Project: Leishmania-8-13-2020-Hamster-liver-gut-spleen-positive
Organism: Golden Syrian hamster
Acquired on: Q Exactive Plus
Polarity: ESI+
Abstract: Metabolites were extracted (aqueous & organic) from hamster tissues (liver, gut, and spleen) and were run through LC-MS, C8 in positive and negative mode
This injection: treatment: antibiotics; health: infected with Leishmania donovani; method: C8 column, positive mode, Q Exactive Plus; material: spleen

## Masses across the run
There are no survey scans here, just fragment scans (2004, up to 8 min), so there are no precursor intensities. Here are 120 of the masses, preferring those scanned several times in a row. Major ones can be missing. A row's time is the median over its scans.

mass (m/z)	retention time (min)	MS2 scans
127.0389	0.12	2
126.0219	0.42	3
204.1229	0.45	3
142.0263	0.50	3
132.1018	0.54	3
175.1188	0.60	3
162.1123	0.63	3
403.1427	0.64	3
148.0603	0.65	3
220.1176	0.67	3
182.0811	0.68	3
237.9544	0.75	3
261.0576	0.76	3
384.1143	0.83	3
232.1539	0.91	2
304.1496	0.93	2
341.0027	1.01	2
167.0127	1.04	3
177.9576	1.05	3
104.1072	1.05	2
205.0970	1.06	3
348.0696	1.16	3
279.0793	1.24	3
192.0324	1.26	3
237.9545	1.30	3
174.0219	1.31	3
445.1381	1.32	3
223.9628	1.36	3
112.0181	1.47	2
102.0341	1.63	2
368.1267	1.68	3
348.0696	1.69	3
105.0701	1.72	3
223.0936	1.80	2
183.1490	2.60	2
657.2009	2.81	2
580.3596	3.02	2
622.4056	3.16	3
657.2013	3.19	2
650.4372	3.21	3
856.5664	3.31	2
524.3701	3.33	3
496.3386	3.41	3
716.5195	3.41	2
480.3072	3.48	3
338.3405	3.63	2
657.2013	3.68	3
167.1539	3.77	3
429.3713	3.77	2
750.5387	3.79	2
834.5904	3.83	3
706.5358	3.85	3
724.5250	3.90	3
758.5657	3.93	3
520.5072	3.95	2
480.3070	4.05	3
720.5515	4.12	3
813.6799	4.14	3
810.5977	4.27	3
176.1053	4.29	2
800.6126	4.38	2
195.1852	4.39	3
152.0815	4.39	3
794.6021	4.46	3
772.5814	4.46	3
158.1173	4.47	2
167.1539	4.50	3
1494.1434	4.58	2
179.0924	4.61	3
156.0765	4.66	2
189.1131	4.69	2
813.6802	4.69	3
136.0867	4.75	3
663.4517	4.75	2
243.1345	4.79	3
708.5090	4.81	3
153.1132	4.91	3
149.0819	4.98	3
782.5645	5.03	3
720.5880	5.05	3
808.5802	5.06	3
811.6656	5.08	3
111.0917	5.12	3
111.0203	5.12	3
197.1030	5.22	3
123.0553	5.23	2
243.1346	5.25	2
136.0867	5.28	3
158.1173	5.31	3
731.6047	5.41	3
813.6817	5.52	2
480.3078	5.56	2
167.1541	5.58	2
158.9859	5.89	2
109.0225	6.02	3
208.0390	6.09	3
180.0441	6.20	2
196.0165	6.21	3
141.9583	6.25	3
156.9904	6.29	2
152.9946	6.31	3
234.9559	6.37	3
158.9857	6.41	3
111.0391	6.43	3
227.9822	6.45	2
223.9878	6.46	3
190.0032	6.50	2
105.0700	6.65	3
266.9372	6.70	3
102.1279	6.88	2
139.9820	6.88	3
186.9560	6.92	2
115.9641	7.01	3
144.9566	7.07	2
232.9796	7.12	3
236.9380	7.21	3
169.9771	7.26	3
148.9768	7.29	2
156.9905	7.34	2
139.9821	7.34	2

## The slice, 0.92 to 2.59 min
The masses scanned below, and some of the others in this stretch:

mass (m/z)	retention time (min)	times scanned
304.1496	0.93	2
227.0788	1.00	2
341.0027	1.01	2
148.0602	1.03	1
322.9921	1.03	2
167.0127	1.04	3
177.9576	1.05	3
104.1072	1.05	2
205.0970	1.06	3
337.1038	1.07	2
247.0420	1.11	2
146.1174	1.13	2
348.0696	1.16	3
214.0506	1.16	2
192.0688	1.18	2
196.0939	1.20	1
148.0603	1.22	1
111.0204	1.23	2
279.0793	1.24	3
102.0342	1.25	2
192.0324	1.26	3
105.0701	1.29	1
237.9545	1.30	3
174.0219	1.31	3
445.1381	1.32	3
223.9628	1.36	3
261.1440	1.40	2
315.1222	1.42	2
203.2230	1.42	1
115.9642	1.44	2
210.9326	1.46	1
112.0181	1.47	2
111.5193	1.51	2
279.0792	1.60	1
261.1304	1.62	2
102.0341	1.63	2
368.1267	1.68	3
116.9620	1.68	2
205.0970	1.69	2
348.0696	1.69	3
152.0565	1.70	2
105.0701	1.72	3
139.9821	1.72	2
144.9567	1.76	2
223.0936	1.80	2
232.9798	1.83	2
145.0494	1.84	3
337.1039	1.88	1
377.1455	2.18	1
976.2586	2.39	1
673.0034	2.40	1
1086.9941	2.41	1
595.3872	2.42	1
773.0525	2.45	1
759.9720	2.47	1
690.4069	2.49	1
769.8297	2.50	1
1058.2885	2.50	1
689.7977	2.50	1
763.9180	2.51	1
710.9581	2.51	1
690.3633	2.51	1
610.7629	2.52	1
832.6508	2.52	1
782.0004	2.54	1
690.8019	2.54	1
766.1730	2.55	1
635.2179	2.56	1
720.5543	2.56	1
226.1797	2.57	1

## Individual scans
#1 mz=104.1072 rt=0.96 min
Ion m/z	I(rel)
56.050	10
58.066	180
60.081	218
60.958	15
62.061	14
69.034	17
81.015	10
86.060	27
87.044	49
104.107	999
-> Composition C5H14NO+; not identified further. May be an in-source fragment. Estimated probability 0.98.
Peak formulas, by exact mass:
  104.107 = C5H14NO+ (precursor)
  62.061 = C2H8NO+ (C3H6 lost)
  60.081 = C3H10N+ (C2H4O lost)
  58.066 = C3H8N+ (C2H6O lost)
  56.050 = C3H6N+

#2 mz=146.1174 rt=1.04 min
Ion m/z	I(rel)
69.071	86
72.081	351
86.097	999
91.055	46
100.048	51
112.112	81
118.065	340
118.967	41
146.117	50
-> Composition C7H16NO2+; not identified further. Estimated probability 1.00.
Peak formulas, by exact mass:
  146.117 = C7H16NO2+ (precursor)
  86.097 = C5H12N+ (C2H4O2 lost)
  72.081 = C4H10N+ (C3H6O2 lost)
  69.071 = C5H9+ (C2H7NO2 lost)

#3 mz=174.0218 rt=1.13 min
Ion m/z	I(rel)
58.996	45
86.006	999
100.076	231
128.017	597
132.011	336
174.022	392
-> Tentative composition C6H8NO3S+. May be an in-source fragment. Estimated probability 0.54.
Peak formulas, by exact mass:
  174.022 = C6H8NO3S+ (precursor)
  132.011 = C4H6NO2S+ (C2H2O lost)
  128.017 = C5H6NOS+ (CH2O2 lost)
  86.006 = C3H4NS+ (C3H4O3 lost)
  58.996 = C2H3S+ (C4H5NO3 lost)

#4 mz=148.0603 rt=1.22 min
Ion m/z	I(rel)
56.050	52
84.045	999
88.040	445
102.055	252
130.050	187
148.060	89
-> C5H9NO4, [M+H]+: glutamic acid or an isomer (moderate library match). NC(CCC(=O)O)C(=O)O.
Peak formulas, by exact mass:
  148.060 = C5H10NO4+ (precursor)
  130.050 = C5H8NO3+ (H2O lost)
  102.055 = C4H8NO2+ (CH2O2 lost)
  84.045 = C4H6NO+ (CH2O2 + H2O lost)
  56.050 = C3H6N+ (C2H4O4 lost)

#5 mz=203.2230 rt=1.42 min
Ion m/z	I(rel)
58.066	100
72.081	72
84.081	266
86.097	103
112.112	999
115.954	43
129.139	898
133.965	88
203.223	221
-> Spermine, C10H26N4, [M+H]+, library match (level 2). SMILES NCCCNCCCCNCCCN.
Peak formulas, by exact mass:
  203.223 = C10H27N4+ (precursor)
  129.139 = C7H17N2+ (C3H10N2 lost)
  84.081 = C5H10N+
  72.081 = C4H10N+ (C6H17N3 lost)
  58.066 = C3H8N+ (C7H19N3 lost)

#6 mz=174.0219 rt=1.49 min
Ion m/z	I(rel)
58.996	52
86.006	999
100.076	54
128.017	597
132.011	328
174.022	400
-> Composition C6H8NO3S+; not identified further. Estimated probability 1.00.
Peak formulas, by exact mass:
  174.022 = C6H8NO3S+ (precursor)
  132.011 = C4H6NO2S+ (C2H2O lost)
  128.017 = C5H6NOS+ (CH2O2 lost)
  86.006 = C3H4NS+ (C3H4O3 lost)
  58.996 = C2H3S+ (C4H5NO3 lost)

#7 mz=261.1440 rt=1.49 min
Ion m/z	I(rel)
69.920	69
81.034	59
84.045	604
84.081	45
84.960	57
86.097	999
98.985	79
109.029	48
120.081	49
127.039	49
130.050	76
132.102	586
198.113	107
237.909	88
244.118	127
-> Formula C11H20N2O5, ion [M+H]+. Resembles gamma-Glutamylleucine (NC(CCC(=O)NC(CC(C)C)C(=O)O)C(=O)O) but not peak for peak; possibly an isomer.
Peak formulas, by exact mass:
  244.118 = C11H18NO5+ (NH3 lost)
  198.113 = C10H16NO3+ (CH5NO2 lost)
  132.102 = C6H14NO2+ (C5H7NO3 lost)
  130.050 = C5H8NO3+ (C6H13NO2 lost)
  86.097 = C5H12N+ (C6H9NO5 lost)
  84.045 = C4H6NO+ (C7H15NO4 lost)

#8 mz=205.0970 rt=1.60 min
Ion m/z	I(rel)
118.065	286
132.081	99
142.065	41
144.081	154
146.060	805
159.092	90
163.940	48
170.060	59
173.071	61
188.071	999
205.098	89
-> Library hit: Tryptophan; C11H12N2O2; [M+H]+; NC(Cc1c[nH]c2ccccc12)C(=O)O.
Peak formulas, by exact mass:
  205.098 = C11H13N2O2+ (precursor)
  188.071 = C11H10NO2+ (NH3 lost)
  170.060 = C11H8NO+ (H2O + NH3 lost)
  159.092 = C10H11N2+ tryptophan immonium
  146.060 = C9H8NO+ (C2H5NO lost)
  144.081 = C10H10N+ (CH3NO2 lost)
  142.065 = C10H8N+ (CH5NO2 lost)
  132.081 = C9H10N+ (C2H3NO2 lost)
  118.065 = C8H8N+ (C3H5NO2 lost)

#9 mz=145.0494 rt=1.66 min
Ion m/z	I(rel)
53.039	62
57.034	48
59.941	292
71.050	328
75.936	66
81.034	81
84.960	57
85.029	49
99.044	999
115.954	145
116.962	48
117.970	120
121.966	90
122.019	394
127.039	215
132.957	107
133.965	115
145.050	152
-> Composition C6H9O4+; not identified further. Estimated probability 1.00.
Peak formulas, by exact mass:
  145.050 = C6H9O4+ (precursor)
  127.039 = C6H7O3+ (H2O lost)
  99.044 = C5H7O2+ (CH2O2 lost)
  85.029 = C4H5O2+ (C2H4O2 lost)
  81.034 = C5H5O+ (CH2O2 + H2O lost)
  71.050 = C4H7O+ (C2H2O3 lost)
  57.034 = C3H5O+ (C3H4O3 lost)
  53.039 = C4H5+ (C2H4O4 lost)

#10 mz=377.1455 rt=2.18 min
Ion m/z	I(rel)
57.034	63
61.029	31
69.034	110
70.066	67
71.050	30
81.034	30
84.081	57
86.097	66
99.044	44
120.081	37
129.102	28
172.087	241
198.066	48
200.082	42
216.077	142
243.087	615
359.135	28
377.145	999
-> Neutral formula C17H20N4O6 ([M+H]+); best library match Riboflavin, SMILES Cc1cc2nc3c(=O)[nH]c(=O)nc-3n(CC(O)C(O)C(O)CO)c2cc1C.
Peak formulas, by exact mass:
  377.145 = C17H21N4O6+ (precursor)
  359.135 = C17H19N4O5+ (H2O lost)
  216.077 = C11H10N3O2+ (C6H11NO4 lost)
  200.082 = C11H10N3O+ (C6H11NO5 lost)
  198.066 = C11H8N3O+ (C6H13NO5 lost)
  172.087 = C10H10N3+
  99.044 = C5H7O2+
  81.034 = C5H5O+
  71.050 = C4H7O+
  69.034 = C4H5O+
  61.029 = C2H5O2+
  57.034 = C3H5O+

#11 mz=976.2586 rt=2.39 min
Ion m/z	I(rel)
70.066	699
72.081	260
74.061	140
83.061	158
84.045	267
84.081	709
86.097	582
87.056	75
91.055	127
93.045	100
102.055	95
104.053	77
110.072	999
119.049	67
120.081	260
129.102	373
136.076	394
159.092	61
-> By mass alone: 159.092 C10H11N2+, 120.081 C8H10N+, 110.072 C5H8N3+, 102.055 C4H8NO2+, 93.045 C5H5N2+, 91.055 C7H7+, 87.056 C3H7N2O+, 86.097 C5H12N+, 84.081 C5H10N+, 84.045 C4H6NO+, 83.061 C4H7N2+, 74.061 C3H8NO+, 72.081 C4H10N+, 70.066 C4H8N+. Commonly read as 120.081 (phenylalanine immonium), 110.072 (histidine immonium), 86.097 (leucine or isoleucine immonium), though other structures fit.

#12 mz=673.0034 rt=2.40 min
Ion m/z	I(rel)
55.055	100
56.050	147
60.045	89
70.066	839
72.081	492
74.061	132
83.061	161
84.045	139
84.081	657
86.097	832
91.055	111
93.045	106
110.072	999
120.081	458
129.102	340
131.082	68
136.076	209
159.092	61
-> By mass alone: 159.092 C10H11N2+, 131.082 C5H11N2O2+, 120.081 C8H10N+, 110.072 C5H8N3+, 93.045 C5H5N2+, 91.055 C7H7+, 86.097 C5H12N+, 84.081 C5H10N+, 84.045 C4H6NO+, 83.061 C4H7N2+, 74.061 C3H8NO+, 72.081 C4H10N+, 70.066 C4H8N+, 60.045 C2H6NO+, 56.050 C3H6N+, 55.055 C4H7+. Commonly read as 120.081 (phenylalanine immonium), 110.072 (histidine immonium), 86.097 (leucine or isoleucine immonium), though other structures fit.

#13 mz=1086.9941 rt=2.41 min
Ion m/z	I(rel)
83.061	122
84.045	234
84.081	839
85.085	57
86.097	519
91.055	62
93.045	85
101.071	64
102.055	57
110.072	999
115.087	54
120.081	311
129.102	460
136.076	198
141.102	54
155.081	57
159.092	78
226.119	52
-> By mass alone: 159.092 C10H11N2+, 136.076 C8H10NO+, 120.081 C8H10N+, 115.087 C5H11N2O+, 110.072 C5H8N3+, 102.055 C4H8NO2+, 101.071 C4H9N2O+, 93.045 C5H5N2+, 91.055 C7H7+, 86.097 C5H12N+, 84.081 C5H10N+, 84.045 C4H6NO+, 83.061 C4H7N2+. Commonly read as 136.076 (tyrosine immonium), 120.081 (phenylalanine immonium), 110.072 (histidine immonium), though other structures fit.

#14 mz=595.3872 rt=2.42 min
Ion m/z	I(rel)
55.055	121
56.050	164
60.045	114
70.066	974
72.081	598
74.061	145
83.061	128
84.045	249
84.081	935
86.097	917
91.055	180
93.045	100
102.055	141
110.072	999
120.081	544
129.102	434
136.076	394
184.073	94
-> By mass alone: 120.081 C8H10N+, 110.072 C5H8N3+, 102.055 C4H8NO2+, 93.045 C5H5N2+, 91.055 C7H7+, 86.097 C5H12N+, 84.081 C5H10N+, 84.045 C4H6NO+, 83.061 C4H7N2+, 74.061 C3H8NO+, 72.081 C4H10N+, 70.066 C4H8N+, 60.045 C2H6NO+, 56.050 C3H6N+, 55.055 C4H7+. Commonly read as 120.081 (phenylalanine immonium), 110.072 (histidine immonium), 91.055 (benzyl or tropylium), though other structures fit.

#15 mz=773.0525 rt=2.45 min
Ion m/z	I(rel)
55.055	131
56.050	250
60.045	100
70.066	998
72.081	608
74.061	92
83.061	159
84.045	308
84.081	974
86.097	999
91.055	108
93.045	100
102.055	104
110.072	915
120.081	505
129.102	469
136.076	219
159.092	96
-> By mass alone: 159.092 C10H11N2+, 120.081 C8H10N+, 110.072 C5H8N3+, 102.055 C4H8NO2+, 93.045 C5H5N2+, 91.055 C7H7+, 86.097 C5H12N+, 84.081 C5H10N+, 84.045 C4H6NO+, 83.061 C4H7N2+, 74.061 C3H8NO+, 72.081 C4H10N+, 70.066 C4H8N+, 60.045 C2H6NO+, 56.050 C3H6N+, 55.055 C4H7+. Commonly read as 120.081 (phenylalanine immonium), 110.072 (histidine immonium), 86.097 (leucine or isoleucine immonium), though other structures fit.

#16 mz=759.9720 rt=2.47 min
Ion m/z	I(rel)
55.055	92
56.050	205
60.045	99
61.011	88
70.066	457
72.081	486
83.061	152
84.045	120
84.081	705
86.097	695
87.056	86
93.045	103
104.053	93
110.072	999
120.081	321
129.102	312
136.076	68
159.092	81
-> By mass alone: 159.092 C10H11N2+, 120.081 C8H10N+, 110.072 C5H8N3+, 93.045 C5H5N2+, 87.056 C3H7N2O+, 86.097 C5H12N+, 84.081 C5H10N+, 84.045 C4H6NO+, 83.061 C4H7N2+, 72.081 C4H10N+, 70.066 C4H8N+, 60.045 C2H6NO+, 56.050 C3H6N+, 55.055 C4H7+. Commonly read as 120.081 (phenylalanine immonium), 110.072 (histidine immonium), 86.097 (leucine or isoleucine immonium), though other structures fit.

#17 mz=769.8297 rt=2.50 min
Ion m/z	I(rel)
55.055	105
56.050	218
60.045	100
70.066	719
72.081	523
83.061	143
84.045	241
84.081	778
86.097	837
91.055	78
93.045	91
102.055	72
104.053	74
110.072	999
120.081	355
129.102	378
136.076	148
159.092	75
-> By mass alone: 159.092 C10H11N2+, 120.081 C8H10N+, 110.072 C5H8N3+, 102.055 C4H8NO2+, 93.045 C5H5N2+, 91.055 C7H7+, 86.097 C5H12N+, 84.081 C5H10N+, 84.045 C4H6NO+, 83.061 C4H7N2+, 72.081 C4H10N+, 70.066 C4H8N+, 60.045 C2H6NO+, 56.050 C3H6N+, 55.055 C4H7+. Commonly read as 120.081 (phenylalanine immonium), 110.072 (histidine immonium), 86.097 (leucine or isoleucine immonium), though other structures fit.

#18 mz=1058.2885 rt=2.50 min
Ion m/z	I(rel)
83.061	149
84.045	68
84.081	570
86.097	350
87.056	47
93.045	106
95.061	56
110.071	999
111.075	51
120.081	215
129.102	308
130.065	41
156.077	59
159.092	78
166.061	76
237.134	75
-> By mass alone: 159.092 C10H11N2+, 156.077 C6H10N3O2+, 120.081 C8H10N+, 110.071 C5H8N3+, 95.061 C5H7N2+, 93.045 C5H5N2+, 86.097 C5H12N+, 84.081 C5H10N+, 84.045 C4H6NO+, 83.061 C4H7N2+. Commonly read as 120.081 (phenylalanine immonium), 110.071 (histidine immonium), 86.097 (leucine or isoleucine immonium), though other structures fit.

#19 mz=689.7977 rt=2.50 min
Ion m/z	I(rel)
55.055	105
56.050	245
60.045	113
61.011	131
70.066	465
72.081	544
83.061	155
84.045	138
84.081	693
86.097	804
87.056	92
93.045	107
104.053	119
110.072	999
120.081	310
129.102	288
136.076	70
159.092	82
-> By mass alone: 159.092 C10H11N2+, 120.081 C8H10N+, 110.072 C5H8N3+, 93.045 C5H5N2+, 87.056 C3H7N2O+, 86.097 C5H12N+, 84.081 C5H10N+, 84.045 C4H6NO+, 83.061 C4H7N2+, 72.081 C4H10N+, 70.066 C4H8N+, 60.045 C2H6NO+, 56.050 C3H6N+, 55.055 C4H7+. Commonly read as 120.081 (phenylalanine immonium), 110.072 (histidine immonium), 86.097 (leucine or isoleucine immonium), though other structures fit.

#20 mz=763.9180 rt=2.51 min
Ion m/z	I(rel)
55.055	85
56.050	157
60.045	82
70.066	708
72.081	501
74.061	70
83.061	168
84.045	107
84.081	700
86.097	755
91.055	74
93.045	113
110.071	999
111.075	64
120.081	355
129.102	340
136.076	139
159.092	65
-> By mass alone: 159.092 C10H11N2+, 120.081 C8H10N+, 110.071 C5H8N3+, 93.045 C5H5N2+, 91.055 C7H7+, 86.097 C5H12N+, 84.081 C5H10N+, 84.045 C4H6NO+, 83.061 C4H7N2+, 74.061 C3H8NO+, 72.081 C4H10N+, 70.066 C4H8N+, 60.045 C2H6NO+, 56.050 C3H6N+, 55.055 C4H7+. Commonly read as 120.081 (phenylalanine immonium), 110.071 (histidine immonium), 86.097 (leucine or isoleucine immonium), though other structures fit.

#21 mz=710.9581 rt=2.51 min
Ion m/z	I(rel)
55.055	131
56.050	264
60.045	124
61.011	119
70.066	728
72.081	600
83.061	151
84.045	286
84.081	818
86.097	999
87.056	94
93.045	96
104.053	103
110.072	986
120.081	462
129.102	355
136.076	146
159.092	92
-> By mass alone: 159.092 C10H11N2+, 120.081 C8H10N+, 110.072 C5H8N3+, 93.045 C5H5N2+, 87.056 C3H7N2O+, 86.097 C5H12N+, 84.081 C5H10N+, 84.045 C4H6NO+, 83.061 C4H7N2+, 72.081 C4H10N+, 70.066 C4H8N+, 60.045 C2H6NO+, 56.050 C3H6N+, 55.055 C4H7+. Commonly read as 120.081 (phenylalanine immonium), 110.072 (histidine immonium), 86.097 (leucine or isoleucine immonium), though other structures fit.

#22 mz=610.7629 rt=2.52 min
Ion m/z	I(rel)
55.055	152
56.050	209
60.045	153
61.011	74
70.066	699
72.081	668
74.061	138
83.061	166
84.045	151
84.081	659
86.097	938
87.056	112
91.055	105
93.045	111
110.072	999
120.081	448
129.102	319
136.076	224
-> By mass alone: 120.081 C8H10N+, 110.072 C5H8N3+, 93.045 C5H5N2+, 91.055 C7H7+, 87.056 C3H7N2O+, 86.097 C5H12N+, 84.081 C5H10N+, 84.045 C4H6NO+, 83.061 C4H7N2+, 74.061 C3H8NO+, 72.081 C4H10N+, 70.066 C4H8N+, 60.045 C2H6NO+, 56.050 C3H6N+, 55.055 C4H7+. Commonly read as 120.081 (phenylalanine immonium), 110.072 (histidine immonium), 84.081 (lysine or pipecolate immonium), though other structures fit.

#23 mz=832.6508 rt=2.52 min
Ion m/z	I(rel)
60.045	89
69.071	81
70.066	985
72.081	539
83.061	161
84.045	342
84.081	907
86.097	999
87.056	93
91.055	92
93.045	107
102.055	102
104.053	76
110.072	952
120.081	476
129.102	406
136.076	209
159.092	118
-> By mass alone: 159.092 C10H11N2+, 120.081 C8H10N+, 110.072 C5H8N3+, 102.055 C4H8NO2+, 93.045 C5H5N2+, 91.055 C7H7+, 87.056 C3H7N2O+, 86.097 C5H12N+, 84.081 C5H10N+, 84.045 C4H6NO+, 83.061 C4H7N2+, 72.081 C4H10N+, 70.066 C4H8N+, 69.071 C5H9+, 60.045 C2H6NO+. Commonly read as 120.081 (phenylalanine immonium), 110.072 (histidine immonium), 84.081 (lysine or pipecolate immonium), though other structures fit.

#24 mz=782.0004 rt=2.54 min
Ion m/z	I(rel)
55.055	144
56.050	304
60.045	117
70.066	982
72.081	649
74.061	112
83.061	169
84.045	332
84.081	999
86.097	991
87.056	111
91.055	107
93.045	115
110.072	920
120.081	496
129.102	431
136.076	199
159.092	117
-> By mass alone: 159.092 C10H11N2+, 120.081 C8H10N+, 110.072 C5H8N3+, 93.045 C5H5N2+, 91.055 C7H7+, 87.056 C3H7N2O+, 86.097 C5H12N+, 84.081 C5H10N+, 84.045 C4H6NO+, 83.061 C4H7N2+, 74.061 C3H8NO+, 72.081 C4H10N+, 70.066 C4H8N+, 60.045 C2H6NO+, 56.050 C3H6N+, 55.055 C4H7+. Commonly read as 120.081 (phenylalanine immonium), 110.072 (histidine immonium), 84.081 (lysine or pipecolate immonium), though other structures fit.

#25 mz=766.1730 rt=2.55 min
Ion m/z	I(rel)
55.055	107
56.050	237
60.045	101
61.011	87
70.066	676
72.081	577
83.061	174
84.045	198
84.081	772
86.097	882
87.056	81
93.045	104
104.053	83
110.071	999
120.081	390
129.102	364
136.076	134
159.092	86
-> By mass alone: 159.092 C10H11N2+, 120.081 C8H10N+, 110.071 C5H8N3+, 93.045 C5H5N2+, 87.056 C3H7N2O+, 86.097 C5H12N+, 84.081 C5H10N+, 84.045 C4H6NO+, 83.061 C4H7N2+, 72.081 C4H10N+, 70.066 C4H8N+, 60.045 C2H6NO+, 56.050 C3H6N+, 55.055 C4H7+. Commonly read as 120.081 (phenylalanine immonium), 110.071 (histidine immonium), 84.081 (lysine or pipecolate immonium), though other structures fit.

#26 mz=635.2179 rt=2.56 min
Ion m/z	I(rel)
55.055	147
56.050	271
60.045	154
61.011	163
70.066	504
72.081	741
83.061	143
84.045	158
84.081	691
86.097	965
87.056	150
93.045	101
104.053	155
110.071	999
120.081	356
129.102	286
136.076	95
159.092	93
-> By mass alone: 159.092 C10H11N2+, 120.081 C8H10N+, 110.071 C5H8N3+, 93.045 C5H5N2+, 87.056 C3H7N2O+, 86.097 C5H12N+, 84.081 C5H10N+, 84.045 C4H6NO+, 83.061 C4H7N2+, 72.081 C4H10N+, 70.066 C4H8N+, 60.045 C2H6NO+, 56.050 C3H6N+, 55.055 C4H7+. Commonly read as 120.081 (phenylalanine immonium), 110.071 (histidine immonium), 86.097 (leucine or isoleucine immonium), though other structures fit. Ranked ion formulas (unconfirmed): C28H35N4O13+, score 0.09.

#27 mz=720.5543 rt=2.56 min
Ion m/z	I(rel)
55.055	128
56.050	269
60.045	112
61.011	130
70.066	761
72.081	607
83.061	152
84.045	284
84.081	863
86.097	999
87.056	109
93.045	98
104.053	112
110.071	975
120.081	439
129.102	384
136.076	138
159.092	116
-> By mass alone: 159.092 C10H11N2+, 120.081 C8H10N+, 110.071 C5H8N3+, 93.045 C5H5N2+, 87.056 C3H7N2O+, 86.097 C5H12N+, 84.081 C5H10N+, 84.045 C4H6NO+, 83.061 C4H7N2+, 72.081 C4H10N+, 70.066 C4H8N+, 60.045 C2H6NO+, 56.050 C3H6N+, 55.055 C4H7+. Commonly read as 120.081 (phenylalanine immonium), 110.071 (histidine immonium), 84.081 (lysine or pipecolate immonium), though other structures fit.

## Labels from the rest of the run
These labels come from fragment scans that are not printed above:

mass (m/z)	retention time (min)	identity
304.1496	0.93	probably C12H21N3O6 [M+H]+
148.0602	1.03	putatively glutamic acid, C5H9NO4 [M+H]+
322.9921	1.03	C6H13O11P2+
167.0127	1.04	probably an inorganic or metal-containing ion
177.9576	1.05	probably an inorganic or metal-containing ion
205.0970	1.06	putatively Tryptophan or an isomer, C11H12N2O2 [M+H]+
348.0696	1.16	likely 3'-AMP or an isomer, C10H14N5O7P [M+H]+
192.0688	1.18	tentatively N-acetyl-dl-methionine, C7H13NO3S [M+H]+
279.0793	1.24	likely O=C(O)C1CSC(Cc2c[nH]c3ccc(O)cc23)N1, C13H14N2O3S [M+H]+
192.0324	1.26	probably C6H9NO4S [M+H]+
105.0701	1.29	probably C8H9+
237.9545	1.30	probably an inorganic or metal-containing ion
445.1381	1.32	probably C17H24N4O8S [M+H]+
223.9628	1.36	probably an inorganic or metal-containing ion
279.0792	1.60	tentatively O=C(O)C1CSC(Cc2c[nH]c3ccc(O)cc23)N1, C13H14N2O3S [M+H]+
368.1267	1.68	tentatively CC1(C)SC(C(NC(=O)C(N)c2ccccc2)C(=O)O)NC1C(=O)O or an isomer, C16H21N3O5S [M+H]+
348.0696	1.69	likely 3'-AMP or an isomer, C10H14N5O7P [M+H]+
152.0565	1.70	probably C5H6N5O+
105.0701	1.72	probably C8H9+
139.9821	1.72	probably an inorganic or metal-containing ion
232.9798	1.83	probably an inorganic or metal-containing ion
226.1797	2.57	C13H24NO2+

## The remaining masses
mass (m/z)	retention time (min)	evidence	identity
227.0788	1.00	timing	probably [M+Na]+ of the molecule that gives 205.0970 (putatively Tryptophan or an isomer)
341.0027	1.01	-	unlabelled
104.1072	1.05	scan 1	C5H14NO+
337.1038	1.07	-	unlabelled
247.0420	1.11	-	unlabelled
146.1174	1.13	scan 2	C7H16NO2+
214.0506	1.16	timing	probably [M+Na]+ of the molecule that gives 192.0688 (tentatively N-acetyl-dl-methionine)
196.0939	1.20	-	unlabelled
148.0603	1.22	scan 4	tentatively glutamic acid or an isomer, C5H9NO4 [M+H]+
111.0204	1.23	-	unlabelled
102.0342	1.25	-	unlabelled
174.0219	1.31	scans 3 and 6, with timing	probably [M+H-H2O]+ of the molecule that gives 192.0324 (C6H9NO4S)
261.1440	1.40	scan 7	tentatively gamma-Glutamylleucine or an isomer, C11H20N2O5 [M+H]+
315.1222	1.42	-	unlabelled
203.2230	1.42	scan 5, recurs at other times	putatively Spermine, C10H26N4 [M+H]+ (perhaps background, or a peak's tail)
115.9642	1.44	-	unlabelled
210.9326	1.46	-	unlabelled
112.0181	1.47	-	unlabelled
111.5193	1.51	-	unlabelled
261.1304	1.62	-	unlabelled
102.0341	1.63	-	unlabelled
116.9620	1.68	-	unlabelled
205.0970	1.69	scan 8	putatively Tryptophan, C11H12N2O2 [M+H]+
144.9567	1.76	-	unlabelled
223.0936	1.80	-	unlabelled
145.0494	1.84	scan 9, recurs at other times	C6H9O4+ (perhaps background, or a peak's tail)
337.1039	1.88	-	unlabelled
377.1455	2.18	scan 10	putatively Riboflavin, C17H20N4O6 [M+H]+
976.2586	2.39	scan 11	unlabelled
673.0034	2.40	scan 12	unlabelled
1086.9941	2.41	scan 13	unlabelled
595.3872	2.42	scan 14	unlabelled
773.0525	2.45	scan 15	unlabelled
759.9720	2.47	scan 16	unlabelled
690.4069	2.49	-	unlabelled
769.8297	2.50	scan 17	unlabelled
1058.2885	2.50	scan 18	unlabelled
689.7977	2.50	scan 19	unlabelled
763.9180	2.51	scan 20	unlabelled
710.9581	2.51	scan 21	unlabelled
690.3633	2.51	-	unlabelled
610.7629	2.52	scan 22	unlabelled
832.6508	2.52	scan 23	unlabelled
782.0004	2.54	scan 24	unlabelled
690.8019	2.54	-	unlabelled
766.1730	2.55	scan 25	unlabelled
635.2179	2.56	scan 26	unlabelled
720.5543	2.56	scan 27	unlabelled

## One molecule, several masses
- At 1.06 min, 2 masses probably come from one molecule, putatively Tryptophan or an isomer (C11H12N2O2): 205.0970 [M+H]+ and 227.0788 [M+Na]+.
- At 1.18 min, 2 masses probably come from one molecule, tentatively N-acetyl-dl-methionine (C7H13NO3S): 192.0688 [M+H]+ and 214.0506 [M+Na]+.
- At 1.26 min, 2 masses probably come from one molecule, C6H9NO4S: 192.0324 [M+H]+ and 174.0219 [M+H-H2O]+.